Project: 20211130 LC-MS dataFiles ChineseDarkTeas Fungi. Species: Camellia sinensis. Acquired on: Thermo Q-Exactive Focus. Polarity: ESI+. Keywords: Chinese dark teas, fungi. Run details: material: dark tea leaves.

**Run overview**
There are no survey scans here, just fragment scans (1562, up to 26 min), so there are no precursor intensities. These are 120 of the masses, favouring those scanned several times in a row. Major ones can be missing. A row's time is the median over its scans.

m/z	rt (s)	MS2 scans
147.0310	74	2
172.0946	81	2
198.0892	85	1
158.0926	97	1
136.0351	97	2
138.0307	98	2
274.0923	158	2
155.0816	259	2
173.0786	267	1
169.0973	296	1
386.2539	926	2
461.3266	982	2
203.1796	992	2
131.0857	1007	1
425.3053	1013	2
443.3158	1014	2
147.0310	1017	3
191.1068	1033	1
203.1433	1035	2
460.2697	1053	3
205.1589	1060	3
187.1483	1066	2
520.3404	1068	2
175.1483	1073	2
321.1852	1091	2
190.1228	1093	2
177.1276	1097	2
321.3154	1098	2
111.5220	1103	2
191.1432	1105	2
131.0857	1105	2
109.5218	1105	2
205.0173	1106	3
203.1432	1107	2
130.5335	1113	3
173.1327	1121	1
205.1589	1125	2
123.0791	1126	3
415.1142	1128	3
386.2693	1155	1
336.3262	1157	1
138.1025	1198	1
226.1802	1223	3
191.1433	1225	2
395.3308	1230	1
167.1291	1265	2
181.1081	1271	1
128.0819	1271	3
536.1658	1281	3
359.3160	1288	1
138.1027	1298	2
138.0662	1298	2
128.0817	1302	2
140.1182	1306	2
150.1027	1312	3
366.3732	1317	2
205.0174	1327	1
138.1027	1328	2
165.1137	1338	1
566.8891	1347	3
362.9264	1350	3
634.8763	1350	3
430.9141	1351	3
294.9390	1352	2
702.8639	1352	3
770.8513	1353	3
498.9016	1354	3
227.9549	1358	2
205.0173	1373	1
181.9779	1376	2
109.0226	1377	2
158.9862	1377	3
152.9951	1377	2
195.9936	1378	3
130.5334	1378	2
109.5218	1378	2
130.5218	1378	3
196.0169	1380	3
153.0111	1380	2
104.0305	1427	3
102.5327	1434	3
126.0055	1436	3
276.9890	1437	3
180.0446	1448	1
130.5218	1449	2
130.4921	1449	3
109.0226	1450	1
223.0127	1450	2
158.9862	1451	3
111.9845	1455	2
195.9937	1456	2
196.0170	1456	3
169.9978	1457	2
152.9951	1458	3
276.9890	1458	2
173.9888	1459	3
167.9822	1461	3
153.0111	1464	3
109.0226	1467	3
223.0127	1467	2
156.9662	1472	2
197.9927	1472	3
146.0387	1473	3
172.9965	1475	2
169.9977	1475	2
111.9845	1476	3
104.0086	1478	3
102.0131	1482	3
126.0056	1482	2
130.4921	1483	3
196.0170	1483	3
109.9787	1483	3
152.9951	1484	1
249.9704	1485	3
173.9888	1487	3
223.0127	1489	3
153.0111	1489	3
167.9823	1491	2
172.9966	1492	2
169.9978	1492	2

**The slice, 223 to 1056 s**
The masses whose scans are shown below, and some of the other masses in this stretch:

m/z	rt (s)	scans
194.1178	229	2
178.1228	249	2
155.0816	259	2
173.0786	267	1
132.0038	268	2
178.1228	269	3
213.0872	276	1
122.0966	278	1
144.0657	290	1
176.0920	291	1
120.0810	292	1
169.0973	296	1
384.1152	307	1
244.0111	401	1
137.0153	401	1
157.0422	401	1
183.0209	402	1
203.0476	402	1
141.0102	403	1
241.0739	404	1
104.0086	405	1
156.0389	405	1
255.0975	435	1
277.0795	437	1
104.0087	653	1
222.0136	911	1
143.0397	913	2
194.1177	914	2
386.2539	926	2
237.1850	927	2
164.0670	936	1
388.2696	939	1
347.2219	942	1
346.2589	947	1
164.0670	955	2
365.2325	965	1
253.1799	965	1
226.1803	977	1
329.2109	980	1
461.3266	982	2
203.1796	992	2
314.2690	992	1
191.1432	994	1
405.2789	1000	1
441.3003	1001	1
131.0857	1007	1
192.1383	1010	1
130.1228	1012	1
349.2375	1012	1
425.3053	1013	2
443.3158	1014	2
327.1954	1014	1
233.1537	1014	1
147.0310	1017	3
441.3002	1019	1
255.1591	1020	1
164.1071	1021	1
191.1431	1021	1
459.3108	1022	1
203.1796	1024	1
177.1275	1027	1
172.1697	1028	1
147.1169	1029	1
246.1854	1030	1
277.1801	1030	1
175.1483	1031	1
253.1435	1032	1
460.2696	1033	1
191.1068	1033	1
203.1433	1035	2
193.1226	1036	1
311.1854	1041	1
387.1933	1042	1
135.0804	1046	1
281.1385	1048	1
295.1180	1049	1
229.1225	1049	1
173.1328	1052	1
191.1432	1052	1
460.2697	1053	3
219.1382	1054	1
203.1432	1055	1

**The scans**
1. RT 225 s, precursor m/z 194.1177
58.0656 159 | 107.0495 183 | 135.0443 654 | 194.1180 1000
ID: Ion C11H16NO2+, likely [M]+ of C11H16NO2; structure open. (p = 0.88).
Fragment ions:
194.1180 = C11H16NO2+ (precursor)
135.0443 = C8H7O2+ (C3H9N lost)
107.0495 = C7H7O+ (C4H9NO lost)
58.0656 = C3H8N+
Possible structures for C11H16NO2 [M]+ (probability):
(4-carboxyphenyl)methyl-trimethylazanium, C[N+](C)(C)Cc1ccc(C(=O)O)cc1: 53%
(3-carboxyphenyl)methyl-trimethylazanium, C[N+](C)(C)Cc1cccc(C(=O)O)c1: 6%
not listed: 41%

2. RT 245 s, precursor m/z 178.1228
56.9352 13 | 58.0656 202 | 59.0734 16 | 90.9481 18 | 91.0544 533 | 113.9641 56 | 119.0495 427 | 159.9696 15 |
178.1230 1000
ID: Composition C11H16NO+; not identified further. (p = 1.00).
Fragment ions:
178.1230 = C11H16NO+ (precursor)
119.0495 = C8H7O+ (C3H9N lost)
91.0544 = C7H7+ (C4H9NO lost)
58.0656 = C3H8N+
Possible structures for C11H16NO [M]+ (probability):
(3-formylphenyl)methyl-trimethylazanium, C[N+](C)(C)Cc1cccc(C=O)c1: 34%
(2-formylphenyl)methyl-trimethylazanium, C[N+](C)(C)Cc1ccccc1C=O: 27%
trimethyl(phenacyl)azanium, C[N+](C)(C)CC(=O)c1ccccc1: 16%
(4-formylphenyl)methyl-trimethylazanium, C[N+](C)(C)Cc1ccc(C=O)cc1: 4%
not listed: 19%

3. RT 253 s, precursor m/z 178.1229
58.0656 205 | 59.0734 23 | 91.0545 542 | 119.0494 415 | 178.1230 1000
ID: Composition C11H16NO+; not identified further. (p = 1.00).
Fragment ions:
178.1230 = C11H16NO+ (precursor)
119.0494 = C8H7O+ (C3H9N lost)
91.0545 = C7H7+ (C4H9NO lost)
58.0656 = C3H8N+
Possible structures for C11H16NO [M]+ (probability):
(3-formylphenyl)methyl-trimethylazanium, C[N+](C)(C)Cc1cccc(C=O)c1: 34%
(2-formylphenyl)methyl-trimethylazanium, C[N+](C)(C)Cc1ccccc1C=O: 27%
trimethyl(phenacyl)azanium, C[N+](C)(C)CC(=O)c1ccccc1: 16%
(4-formylphenyl)methyl-trimethylazanium, C[N+](C)(C)Cc1ccc(C=O)cc1: 4%
not listed: 19%

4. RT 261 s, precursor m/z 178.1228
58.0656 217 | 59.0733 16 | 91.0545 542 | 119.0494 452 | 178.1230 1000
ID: Composition C11H16NO+; not identified further. (p = 1.00).
Fragment ions:
178.1230 = C11H16NO+ (precursor)
119.0494 = C8H7O+ (C3H9N lost)
91.0545 = C7H7+ (C4H9NO lost)
58.0656 = C3H8N+
Possible structures for C11H16NO [M]+ (probability):
(3-formylphenyl)methyl-trimethylazanium, C[N+](C)(C)Cc1cccc(C=O)c1: 34%
(2-formylphenyl)methyl-trimethylazanium, C[N+](C)(C)Cc1ccccc1C=O: 27%
trimethyl(phenacyl)azanium, C[N+](C)(C)CC(=O)c1ccccc1: 16%
(4-formylphenyl)methyl-trimethylazanium, C[N+](C)(C)Cc1ccc(C=O)cc1: 4%
not listed: 19%

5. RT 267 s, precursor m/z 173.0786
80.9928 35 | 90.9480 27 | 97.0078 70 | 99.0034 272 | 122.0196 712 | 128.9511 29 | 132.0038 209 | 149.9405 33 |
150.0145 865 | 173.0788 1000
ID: Best ion formula, uncertain: C6H14NaO4+. The call may need more than this one scan. Much of the strong signal is not assigned to this ion.

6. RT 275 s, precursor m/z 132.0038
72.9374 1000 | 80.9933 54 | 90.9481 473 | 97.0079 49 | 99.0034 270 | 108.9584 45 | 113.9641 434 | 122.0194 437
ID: Likely inorganic or metal-containing ion. (p = 0.80)

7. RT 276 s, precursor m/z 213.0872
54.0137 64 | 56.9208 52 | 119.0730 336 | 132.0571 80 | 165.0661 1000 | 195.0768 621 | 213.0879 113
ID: C9H12N2O4, seen as [M+H]+; assigned to NC(CO)C(O)c1ccc([N+](=O)[O-])cc1. (p = 0.98).
Fragment ions:
213.0879 = C9H13N2O4+ (precursor)
195.0768 = C9H11N2O3+ (H2O lost)
165.0661 = C8H9N2O2+ (CH4O2 lost)
119.0730 = C8H9N+•
Possible structures for C9H12N2O4 [M+H]+ (probability):
NC(CO)C(O)c1ccc([N+](=O)[O-])cc1: 98%
not listed: 2%

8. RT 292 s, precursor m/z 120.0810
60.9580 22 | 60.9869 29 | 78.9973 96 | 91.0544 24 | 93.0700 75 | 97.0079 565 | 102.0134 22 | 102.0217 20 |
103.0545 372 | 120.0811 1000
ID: Composition C8H10N+; not identified further.

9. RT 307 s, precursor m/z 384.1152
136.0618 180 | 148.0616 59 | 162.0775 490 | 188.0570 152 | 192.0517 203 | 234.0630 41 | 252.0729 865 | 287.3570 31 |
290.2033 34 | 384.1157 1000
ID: S-N6-succinyladenosine, C14H17N5O8, [M+H]+, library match (level 2). SMILES c1nc2c(NC(CC(=O)O)C(=O)O)ncnc2n1C1OC(CO)C(O)C1O.
Fragment ions:
384.1157 = C14H18N5O8+ (precursor)
252.0729 = C9H10N5O4+ (piece *n1cnc2c(NC(CC(=O)O)C(=O)O)ncnc21)
234.0630 = C9H8N5O3+
192.0517 = C7H6N5O2+
188.0570 = C8H6N5O+
162.0775 = C7H8N5+
136.0618 = C5H6N5+ protonated adenine

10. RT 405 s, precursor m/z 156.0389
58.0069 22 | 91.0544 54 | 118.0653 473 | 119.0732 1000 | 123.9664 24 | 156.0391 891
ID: Unknown.

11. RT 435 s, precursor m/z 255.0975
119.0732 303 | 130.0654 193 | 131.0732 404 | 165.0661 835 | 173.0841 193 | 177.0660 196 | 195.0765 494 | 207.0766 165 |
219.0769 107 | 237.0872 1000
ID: Composition C11H15N2O5+; not identified further. (p = 1.00). Class: Benzene and substituted derivatives.
Fragment ions:
237.0872 = C11H13N2O4+ (H2O lost)
219.0769 = C11H11N2O3+ (2 H2O lost)
207.0766 = C10H11N2O3+ (CH4O2 lost)
195.0765 = C9H11N2O3+ (C2H4O2 lost)
177.0660 = C9H9N2O2+ (C2H6O3 lost)
165.0661 = C8H9N2O2+ (C3H6O3 lost)
131.0732 = C9H9N+•
130.0654 = C9H8N+
119.0732 = C8H9N+•

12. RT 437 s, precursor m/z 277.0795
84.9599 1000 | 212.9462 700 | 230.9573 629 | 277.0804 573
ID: Composition C11H14N2NaO5+; not identified further. Another ion of the same compound would help confirm this. Much of the strong signal is not assigned to this ion.

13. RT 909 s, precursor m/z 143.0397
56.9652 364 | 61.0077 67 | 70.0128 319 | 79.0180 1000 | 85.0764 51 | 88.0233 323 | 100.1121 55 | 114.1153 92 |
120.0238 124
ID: No confident match or formula.

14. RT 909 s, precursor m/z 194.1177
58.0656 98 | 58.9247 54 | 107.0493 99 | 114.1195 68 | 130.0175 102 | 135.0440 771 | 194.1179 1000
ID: Ion C11H16NO2+, likely [M]+ of C11H16NO2; structure open. (p = 0.86).
Fragment ions:
194.1179 = C11H16NO2+ (precursor)
135.0440 = C8H7O2+ (C3H9N lost)
107.0493 = C7H7O+ (C4H9NO lost)
58.0656 = C3H8N+
Possible structures for C11H16NO2 [M]+ (probability):
(4-carboxyphenyl)methyl-trimethylazanium, C[N+](C)(C)Cc1ccc(C(=O)O)cc1: 51%
(3-carboxyphenyl)methyl-trimethylazanium, C[N+](C)(C)Cc1cccc(C(=O)O)c1: 6%
not listed: 43%

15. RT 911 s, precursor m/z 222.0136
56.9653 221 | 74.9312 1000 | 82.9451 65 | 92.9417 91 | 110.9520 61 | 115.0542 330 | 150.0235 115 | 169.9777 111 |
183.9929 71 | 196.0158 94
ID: Likely inorganic or metal-containing ion. (p = 0.80)

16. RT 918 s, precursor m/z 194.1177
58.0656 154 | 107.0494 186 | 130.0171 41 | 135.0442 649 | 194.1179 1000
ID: Ion C11H16NO2+, likely [M]+ of C11H16NO2; structure open. (p = 0.88).
Fragment ions:
194.1179 = C11H16NO2+ (precursor)
135.0442 = C8H7O2+ (C3H9N lost)
107.0494 = C7H7O+ (C4H9NO lost)
58.0656 = C3H8N+
Possible structures for C11H16NO2 [M]+ (probability):
(4-carboxyphenyl)methyl-trimethylazanium, C[N+](C)(C)Cc1ccc(C(=O)O)cc1: 52%
(3-carboxyphenyl)methyl-trimethylazanium, C[N+](C)(C)Cc1cccc(C(=O)O)c1: 6%
not listed: 42%

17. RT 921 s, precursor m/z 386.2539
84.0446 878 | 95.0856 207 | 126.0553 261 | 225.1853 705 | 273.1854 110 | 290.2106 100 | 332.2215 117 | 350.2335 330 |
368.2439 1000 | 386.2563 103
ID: Composition C20H36NO6+; not identified further. (p = 0.99).
Fragment ions:
386.2563 = C20H36NO6+ (precursor)
368.2439 = C20H34NO5+ (H2O lost)
350.2335 = C20H32NO4+ (2 H2O lost)
273.1854 = C18H25O2+
225.1853 = C14H25O2+
126.0553 = C6H8NO2+
95.0856 = C7H11+
84.0446 = C4H6NO+

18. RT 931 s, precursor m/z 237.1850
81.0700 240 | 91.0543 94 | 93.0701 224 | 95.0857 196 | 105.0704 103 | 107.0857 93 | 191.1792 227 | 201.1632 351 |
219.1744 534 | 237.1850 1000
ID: Ion C15H25O2+, likely [M+H]+ of C15H24O2; structure open. (p = 0.77).
Fragment ions:
237.1850 = C15H25O2+ (precursor)
219.1744 = C15H23O+ (H2O lost)
201.1632 = C15H21+ (2 H2O lost)
191.1792 = C14H23+ (CH2O2 lost)
107.0857 = C8H11+
105.0704 = C8H9+
95.0857 = C7H11+
93.0701 = C7H9+
91.0543 = C7H7+
81.0700 = C6H9+

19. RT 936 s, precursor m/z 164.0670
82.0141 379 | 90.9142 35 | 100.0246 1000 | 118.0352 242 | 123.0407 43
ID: Likely magnesium adduct ion: MgC6H10N3O+. (p = 0.56)

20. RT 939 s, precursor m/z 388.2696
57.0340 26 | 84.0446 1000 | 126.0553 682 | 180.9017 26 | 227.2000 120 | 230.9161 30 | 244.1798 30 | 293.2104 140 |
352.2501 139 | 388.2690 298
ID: Formula candidates: C20H38NO6+ 0.61. If C20H38NO6+: peaks explained: 227.2000 C14H27O2+, 126.0553 C6H8NO2+, 84.0446 C4H6NO+.

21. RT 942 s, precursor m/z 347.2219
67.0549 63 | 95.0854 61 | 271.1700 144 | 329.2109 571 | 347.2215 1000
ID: Ion C21H31O4+, likely [M+H]+ of C21H30O4; structure open. (p = 0.72).
Fragment ions:
347.2215 = C21H31O4+ (precursor)
329.2109 = C21H29O3+ (H2O lost)
271.1700 = C18H23O2+ (C3H8O2 lost)
95.0854 = C7H11+
67.0549 = C5H7+

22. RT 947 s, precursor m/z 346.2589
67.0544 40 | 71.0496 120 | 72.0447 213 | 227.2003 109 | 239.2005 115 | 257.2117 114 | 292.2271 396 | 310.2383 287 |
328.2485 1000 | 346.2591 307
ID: Ion C18H36NO5+, likely [M+H]+ of C18H35NO5; structure open. (p = 0.94).
Fragment ions:
346.2591 = C18H36NO5+ (precursor)
328.2485 = C18H34NO4+ (H2O lost)
310.2383 = C18H32NO3+ (2 H2O lost)
292.2271 = C18H30NO2+ (3 H2O lost)
257.2117 = C15H29O3+ (C3H7NO2 lost)
239.2005 = C15H27O2+
227.2003 = C14H27O2+
72.0447 = C3H6NO+
71.0496 = C4H7O+
Possible structures for C18H35NO5 [M+H]+ (probability):
Broussonetine D, O=C(CCCCO)CCCCCCCCC1NC(CO)C(O)C1O: 20%
Broussonetine C, O=C(CCCO)CCCCCCCCCC1NC(CO)C(O)C1O: 17%
CCCC(=O)CCCCCCCCC(O)C1NC(CO)C(O)C1O (in silico): 3%
not listed: 60%

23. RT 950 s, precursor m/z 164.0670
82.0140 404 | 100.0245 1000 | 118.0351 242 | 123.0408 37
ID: Likely magnesium adduct ion: MgC6H10N3O+. (p = 0.56)

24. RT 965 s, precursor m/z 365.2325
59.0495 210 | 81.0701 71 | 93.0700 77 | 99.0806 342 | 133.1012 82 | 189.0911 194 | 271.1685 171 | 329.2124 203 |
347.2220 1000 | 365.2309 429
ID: Composition C21H33O5+; not identified further. (p = 0.97).
Fragment ions:
365.2309 = C21H33O5+ (precursor)
347.2220 = C21H31O4+ (H2O lost)
329.2124 = C21H29O3+ (2 H2O lost)
189.0911 = C12H13O2+
133.1012 = C10H13+
99.0806 = C6H11O+
93.0700 = C7H9+
81.0701 = C6H9+
59.0495 = C3H7O+
Possible structures for C21H32O5 [M+H]+ (probability):
Phellinignincisterol B, CC(C=CC(C)(O)C(C)(C)O)C1CCC2(O)C3=CC(=O)OC3CCC12C: 13%
Tetrahydrocortisone, CC12CCC(O)CC1CCC1C2C(=O)CC2(C)C1CCC2(O)C(=O)CO: 4%
not listed: 83%

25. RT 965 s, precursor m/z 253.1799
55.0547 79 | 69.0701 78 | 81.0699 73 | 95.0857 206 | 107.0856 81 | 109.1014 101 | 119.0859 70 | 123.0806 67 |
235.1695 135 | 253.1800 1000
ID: Composition C15H25O3+; not identified further. (p = 1.00).
Fragment ions:
253.1800 = C15H25O3+ (precursor)
235.1695 = C15H23O2+ (H2O lost)
123.0806 = C8H11O+
119.0859 = C9H11+
109.1014 = C8H13+
107.0856 = C8H11+
95.0857 = C7H11+
81.0699 = C6H9+
69.0701 = C5H9+
55.0547 = C4H7+

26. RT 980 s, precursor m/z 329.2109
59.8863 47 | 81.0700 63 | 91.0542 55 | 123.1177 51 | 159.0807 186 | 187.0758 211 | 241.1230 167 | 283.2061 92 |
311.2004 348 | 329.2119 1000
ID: Composition C21H29O3+; not identified further. (p = 0.96).
Fragment ions:
329.2119 = C21H29O3+ (precursor)
311.2004 = C21H27O2+ (H2O lost)
283.2061 = C20H27O+ (CH2O2 lost)
241.1230 = C16H17O2+ (C5H12O lost)
187.0758 = C12H11O2+
159.0807 = C11H11O+
123.1177 = C9H15+
91.0542 = C7H7+
81.0700 = C6H9+

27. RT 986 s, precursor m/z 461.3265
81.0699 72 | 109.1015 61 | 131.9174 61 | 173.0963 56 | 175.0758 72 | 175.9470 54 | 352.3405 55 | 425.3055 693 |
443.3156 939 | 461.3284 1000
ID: Composition C28H45O5+; not identified further. (p = 0.97).
Fragment ions:
461.3284 = C28H45O5+ (precursor)
443.3156 = C28H43O4+ (H2O lost)
425.3055 = C28H41O3+ (2 H2O lost)
175.0758 = C11H11O2+
173.0963 = C12H13O+
109.1015 = C8H13+
81.0699 = C6H9+

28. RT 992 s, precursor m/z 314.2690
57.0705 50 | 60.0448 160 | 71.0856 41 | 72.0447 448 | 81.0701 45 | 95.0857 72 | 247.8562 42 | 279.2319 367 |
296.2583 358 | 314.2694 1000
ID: Composition C18H36NO3+; not identified further. (p = 0.99).
Fragment ions:
314.2694 = C18H36NO3+ (precursor)
296.2583 = C18H34NO2+ (H2O lost)
279.2319 = C18H31O2+ (H2O + NH3 lost)
95.0857 = C7H11+
81.0701 = C6H9+
72.0447 = C3H6NO+
71.0856 = C5H11+
60.0448 = C2H6NO+
57.0705 = C4H9+

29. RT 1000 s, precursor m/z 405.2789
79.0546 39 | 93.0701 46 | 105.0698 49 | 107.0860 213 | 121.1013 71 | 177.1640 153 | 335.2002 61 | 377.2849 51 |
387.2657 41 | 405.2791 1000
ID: Composition C28H37O2+; not identified further. (p = 0.96).
Fragment ions:
405.2791 = C28H37O2+ (precursor)
377.2849 = C27H37O+ (CO lost)
177.1640 = C13H21+
121.1013 = C9H13+
107.0860 = C8H11+
105.0698 = C8H9+
93.0701 = C7H9+
79.0546 = C6H7+

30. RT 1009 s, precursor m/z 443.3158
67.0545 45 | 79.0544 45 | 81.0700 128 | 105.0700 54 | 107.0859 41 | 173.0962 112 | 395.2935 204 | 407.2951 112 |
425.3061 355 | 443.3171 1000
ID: Composition C28H43O4+; not identified further. (p = 1.00).
Fragment ions:
443.3171 = C28H43O4+ (precursor)
425.3061 = C28H41O3+ (H2O lost)
407.2951 = C28H39O2+ (2 H2O lost)
173.0962 = C12H13O+
107.0859 = C8H11+
105.0700 = C8H9+
81.0700 = C6H9+
79.0544 = C6H7+
67.0545 = C5H7+

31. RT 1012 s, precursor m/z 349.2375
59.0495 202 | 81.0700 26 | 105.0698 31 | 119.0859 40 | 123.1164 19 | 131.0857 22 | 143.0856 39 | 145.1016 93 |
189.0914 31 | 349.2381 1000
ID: Composition C21H33O4+; not identified further. (p = 0.99).
Fragment ions:
349.2381 = C21H33O4+ (precursor)
189.0914 = C12H13O2+
145.1016 = C11H13+
143.0856 = C11H11+
131.0857 = C10H11+
123.1164 = C9H15+
119.0859 = C9H11+
105.0698 = C8H9+
81.0700 = C6H9+
59.0495 = C3H7O+

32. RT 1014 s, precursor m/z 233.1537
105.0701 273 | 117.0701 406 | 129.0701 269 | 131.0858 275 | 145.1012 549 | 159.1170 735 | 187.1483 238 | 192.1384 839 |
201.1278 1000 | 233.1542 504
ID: Composition C15H21O2+; not identified further. (p = 1.00).
Fragment ions:
233.1542 = C15H21O2+ (precursor)
201.1278 = C14H17O+ (CH4O lost)
187.1483 = C14H19+ (CH2O2 lost)
159.1170 = C12H15+ (C3H6O2 lost)
145.1012 = C11H13+ (C4H8O2 lost)
131.0858 = C10H11+
129.0701 = C10H9+
117.0701 = C9H9+
105.0701 = C8H9+

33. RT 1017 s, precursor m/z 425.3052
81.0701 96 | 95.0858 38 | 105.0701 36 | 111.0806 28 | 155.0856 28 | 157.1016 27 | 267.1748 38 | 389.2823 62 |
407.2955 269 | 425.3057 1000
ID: Composition C28H41O3+; not identified further. (p = 0.99).
Fragment ions:
425.3057 = C28H41O3+ (precursor)
407.2955 = C28H39O2+ (H2O lost)
267.1748 = C19H23O+
157.1016 = C12H13+
155.0856 = C12H11+
111.0806 = C7H11O+
105.0701 = C8H9+
95.0858 = C7H11+
81.0701 = C6H9+

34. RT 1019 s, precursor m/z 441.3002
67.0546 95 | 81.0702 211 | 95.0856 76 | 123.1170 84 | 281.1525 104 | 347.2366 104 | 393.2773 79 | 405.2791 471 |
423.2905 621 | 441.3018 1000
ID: Composition C28H41O4+; not identified further. (p = 0.93).
Fragment ions:
441.3018 = C28H41O4+ (precursor)
423.2905 = C28H39O3+ (H2O lost)
405.2791 = C28H37O2+ (2 H2O lost)
347.2366 = C25H31O+
123.1170 = C9H15+
95.0856 = C7H11+
81.0702 = C6H9+
67.0546 = C5H7+

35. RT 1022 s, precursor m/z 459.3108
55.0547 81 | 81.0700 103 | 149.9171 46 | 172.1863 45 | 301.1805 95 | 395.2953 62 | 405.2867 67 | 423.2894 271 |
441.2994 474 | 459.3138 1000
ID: Composition C28H43O5+; not identified further. (p = 0.98).
Fragment ions:
459.3138 = C28H43O5+ (precursor)
423.2894 = C28H39O3+ (2 H2O lost)
395.2953 = C27H39O2+ (CH2O2 + H2O lost)
301.1805 = C19H25O3+
81.0700 = C6H9+
55.0547 = C4H7+

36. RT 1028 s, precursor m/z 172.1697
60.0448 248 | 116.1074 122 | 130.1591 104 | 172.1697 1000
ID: Ion C10H22NO+, likely [M+H]+ of C10H21NO; structure open. (p = 0.96).
Fragment ions:
172.1697 = C10H22NO+ (precursor)
130.1591 = C8H20N+ (C2H2O lost)
116.1074 = C6H14NO+ (C4H8 lost)
60.0448 = C2H6NO+
Possible structures for C10H21NO [M+H]+ (probability):
N,N-Dibutylacetamide, CCCCN(CCCC)C(C)=O: 13%
not listed: 87%

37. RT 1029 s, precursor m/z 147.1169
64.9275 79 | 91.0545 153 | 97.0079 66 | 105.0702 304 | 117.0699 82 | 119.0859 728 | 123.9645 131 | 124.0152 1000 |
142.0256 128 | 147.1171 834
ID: Composition C11H15+; not identified further. May be an in-source fragment.

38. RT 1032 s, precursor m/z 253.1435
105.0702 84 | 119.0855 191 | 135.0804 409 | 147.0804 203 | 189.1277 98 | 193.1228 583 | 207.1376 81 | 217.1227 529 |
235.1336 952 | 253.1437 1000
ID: Ion C14H21O4+, likely [M+H]+ of C14H20O4; structure open. (p = 0.90).
Fragment ions:
253.1437 = C14H21O4+ (precursor)
235.1336 = C14H19O3+ (H2O lost)
217.1227 = C14H17O2+ (2 H2O lost)
207.1376 = C13H19O2+ (CH2O2 lost)
193.1228 = C12H17O2+ (C2H4O2 lost)
189.1277 = C13H17O+ (CH2O2 + H2O lost)
147.0804 = C10H11O+
135.0804 = C9H11O+
119.0855 = C9H11+
105.0702 = C8H9+

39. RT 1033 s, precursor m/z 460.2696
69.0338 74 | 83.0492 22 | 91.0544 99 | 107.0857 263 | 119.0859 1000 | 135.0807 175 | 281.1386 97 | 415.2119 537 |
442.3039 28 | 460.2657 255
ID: Neutral losses: C2H7N to 415.2119. Formula candidates: C26H38NO6+ 0.89. If C26H38NO6+: fragment formulas: 415.2119 C24H31O6+, 281.1386 C15H21O5+, 135.0807 C9H11O+, 119.0859 C9H11+, 107.0857 C8H11+, 91.0544 C7H7+, 69.0338 C4H5O+.

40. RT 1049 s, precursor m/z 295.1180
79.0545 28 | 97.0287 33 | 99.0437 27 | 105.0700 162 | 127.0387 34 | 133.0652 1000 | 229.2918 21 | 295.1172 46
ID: Composition C15H19O6+; not identified further. (p = 1.00).
Fragment ions:
295.1172 = C15H19O6+ (precursor)
133.0652 = C9H9O+
105.0700 = C8H9+

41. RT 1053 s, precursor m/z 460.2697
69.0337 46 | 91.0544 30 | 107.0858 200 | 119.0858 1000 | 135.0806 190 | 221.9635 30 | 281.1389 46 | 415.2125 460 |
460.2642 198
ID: Best ion formula, uncertain: C26H38NO6+. This scan alone may not settle the call. (p = 0.72).
Fragment ions:
415.2125 = C24H31O6+ (C2H7N lost)
281.1389 = C15H21O5+
135.0806 = C9H11O+
119.0858 = C9H11+
107.0858 = C8H11+
69.0337 = C4H5O+

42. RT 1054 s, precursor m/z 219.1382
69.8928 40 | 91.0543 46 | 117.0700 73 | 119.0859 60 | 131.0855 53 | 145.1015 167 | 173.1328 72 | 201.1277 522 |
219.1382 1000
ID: Composition C14H19O2+; not identified further. (p = 1.00).
Fragment ions:
219.1382 = C14H19O2+ (precursor)
201.1277 = C14H17O+ (H2O lost)
173.1328 = C13H17+ (CH2O2 lost)
145.1015 = C11H13+ (C3H6O2 lost)
131.0855 = C10H11+ (C4H8O2 lost)
119.0859 = C9H11+
117.0700 = C9H9+
91.0543 = C7H7+

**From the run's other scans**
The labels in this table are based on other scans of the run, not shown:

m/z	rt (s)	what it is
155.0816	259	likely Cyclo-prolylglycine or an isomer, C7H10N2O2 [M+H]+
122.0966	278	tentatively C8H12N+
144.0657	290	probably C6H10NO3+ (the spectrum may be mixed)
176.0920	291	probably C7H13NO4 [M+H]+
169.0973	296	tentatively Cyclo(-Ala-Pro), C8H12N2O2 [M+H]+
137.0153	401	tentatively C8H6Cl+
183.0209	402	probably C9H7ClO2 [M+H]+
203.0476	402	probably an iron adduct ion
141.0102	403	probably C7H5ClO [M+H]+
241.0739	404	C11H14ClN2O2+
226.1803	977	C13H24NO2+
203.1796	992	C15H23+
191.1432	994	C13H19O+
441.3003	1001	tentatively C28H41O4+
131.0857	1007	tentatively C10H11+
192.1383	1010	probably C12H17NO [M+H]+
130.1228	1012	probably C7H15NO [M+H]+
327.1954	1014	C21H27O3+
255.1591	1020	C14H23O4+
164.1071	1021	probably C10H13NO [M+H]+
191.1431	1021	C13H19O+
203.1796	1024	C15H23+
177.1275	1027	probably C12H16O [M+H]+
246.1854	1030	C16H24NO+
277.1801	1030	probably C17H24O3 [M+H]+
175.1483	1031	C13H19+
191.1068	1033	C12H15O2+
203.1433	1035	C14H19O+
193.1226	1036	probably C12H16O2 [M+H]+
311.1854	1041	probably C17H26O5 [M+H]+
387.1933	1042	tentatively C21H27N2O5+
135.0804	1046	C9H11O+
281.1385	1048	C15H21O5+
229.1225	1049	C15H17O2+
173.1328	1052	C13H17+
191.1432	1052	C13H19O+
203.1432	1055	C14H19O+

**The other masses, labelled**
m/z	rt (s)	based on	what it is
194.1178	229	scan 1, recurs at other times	probably C11H16NO2 [M]+ (perhaps background, or a peak's tail)
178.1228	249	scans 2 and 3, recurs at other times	C11H16NO+ (perhaps background, or a peak's tail)
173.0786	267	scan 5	tentatively C6H14NaO4+ (the spectrum may be mixed)
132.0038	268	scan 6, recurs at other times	probably an inorganic or metal-containing ion (perhaps background, or a peak's tail)
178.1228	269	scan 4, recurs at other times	C11H16NO+ (perhaps background, or a peak's tail)
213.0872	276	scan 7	NC(CO)C(O)c1ccc([N+](=O)[O-])cc1, C9H12N2O4 [M+H]+
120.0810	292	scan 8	probably C8H10N+
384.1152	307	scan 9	putatively S-N6-succinyladenosine, C14H17N5O8 [M+H]+
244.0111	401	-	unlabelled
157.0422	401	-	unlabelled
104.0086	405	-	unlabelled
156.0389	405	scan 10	unlabelled
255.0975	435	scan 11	C11H15N2O5+
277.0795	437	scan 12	probably C11H14N2NaO5+ (the spectrum may be mixed)
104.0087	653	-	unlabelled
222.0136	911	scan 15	probably an inorganic or metal-containing ion
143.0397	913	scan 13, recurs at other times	unlabelled (perhaps background, or a peak's tail)
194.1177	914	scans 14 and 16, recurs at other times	probably C11H16NO2 [M]+ (perhaps background, or a peak's tail)
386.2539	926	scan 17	C20H36NO6+
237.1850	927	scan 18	probably C15H24O2 [M+H]+
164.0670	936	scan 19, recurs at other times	probably a magnesium adduct ion (perhaps background, or a peak's tail)
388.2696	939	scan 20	unlabelled
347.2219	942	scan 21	probably C21H30O4 [M+H]+
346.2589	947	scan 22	probably C18H35NO5 [M+H]+
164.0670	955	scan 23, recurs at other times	probably a magnesium adduct ion (perhaps background, or a peak's tail)
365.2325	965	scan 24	C21H33O5+
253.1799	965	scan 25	C15H25O3+
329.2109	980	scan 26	C21H29O3+
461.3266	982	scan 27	C28H45O5+
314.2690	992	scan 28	C18H36NO3+
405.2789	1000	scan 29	C28H37O2+
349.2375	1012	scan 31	C21H33O4+
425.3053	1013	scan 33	C28H41O3+
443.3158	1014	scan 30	C28H43O4+
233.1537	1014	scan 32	C15H21O2+
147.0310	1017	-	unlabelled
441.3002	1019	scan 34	C28H41O4+
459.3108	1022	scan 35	C28H43O5+
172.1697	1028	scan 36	probably C10H21NO [M+H]+
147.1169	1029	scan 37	probably C11H15+
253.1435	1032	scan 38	probably C14H20O4 [M+H]+
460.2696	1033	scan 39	unlabelled
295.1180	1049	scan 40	C15H19O6+
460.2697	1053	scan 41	tentatively C26H38NO6+
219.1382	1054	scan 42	C14H19O2+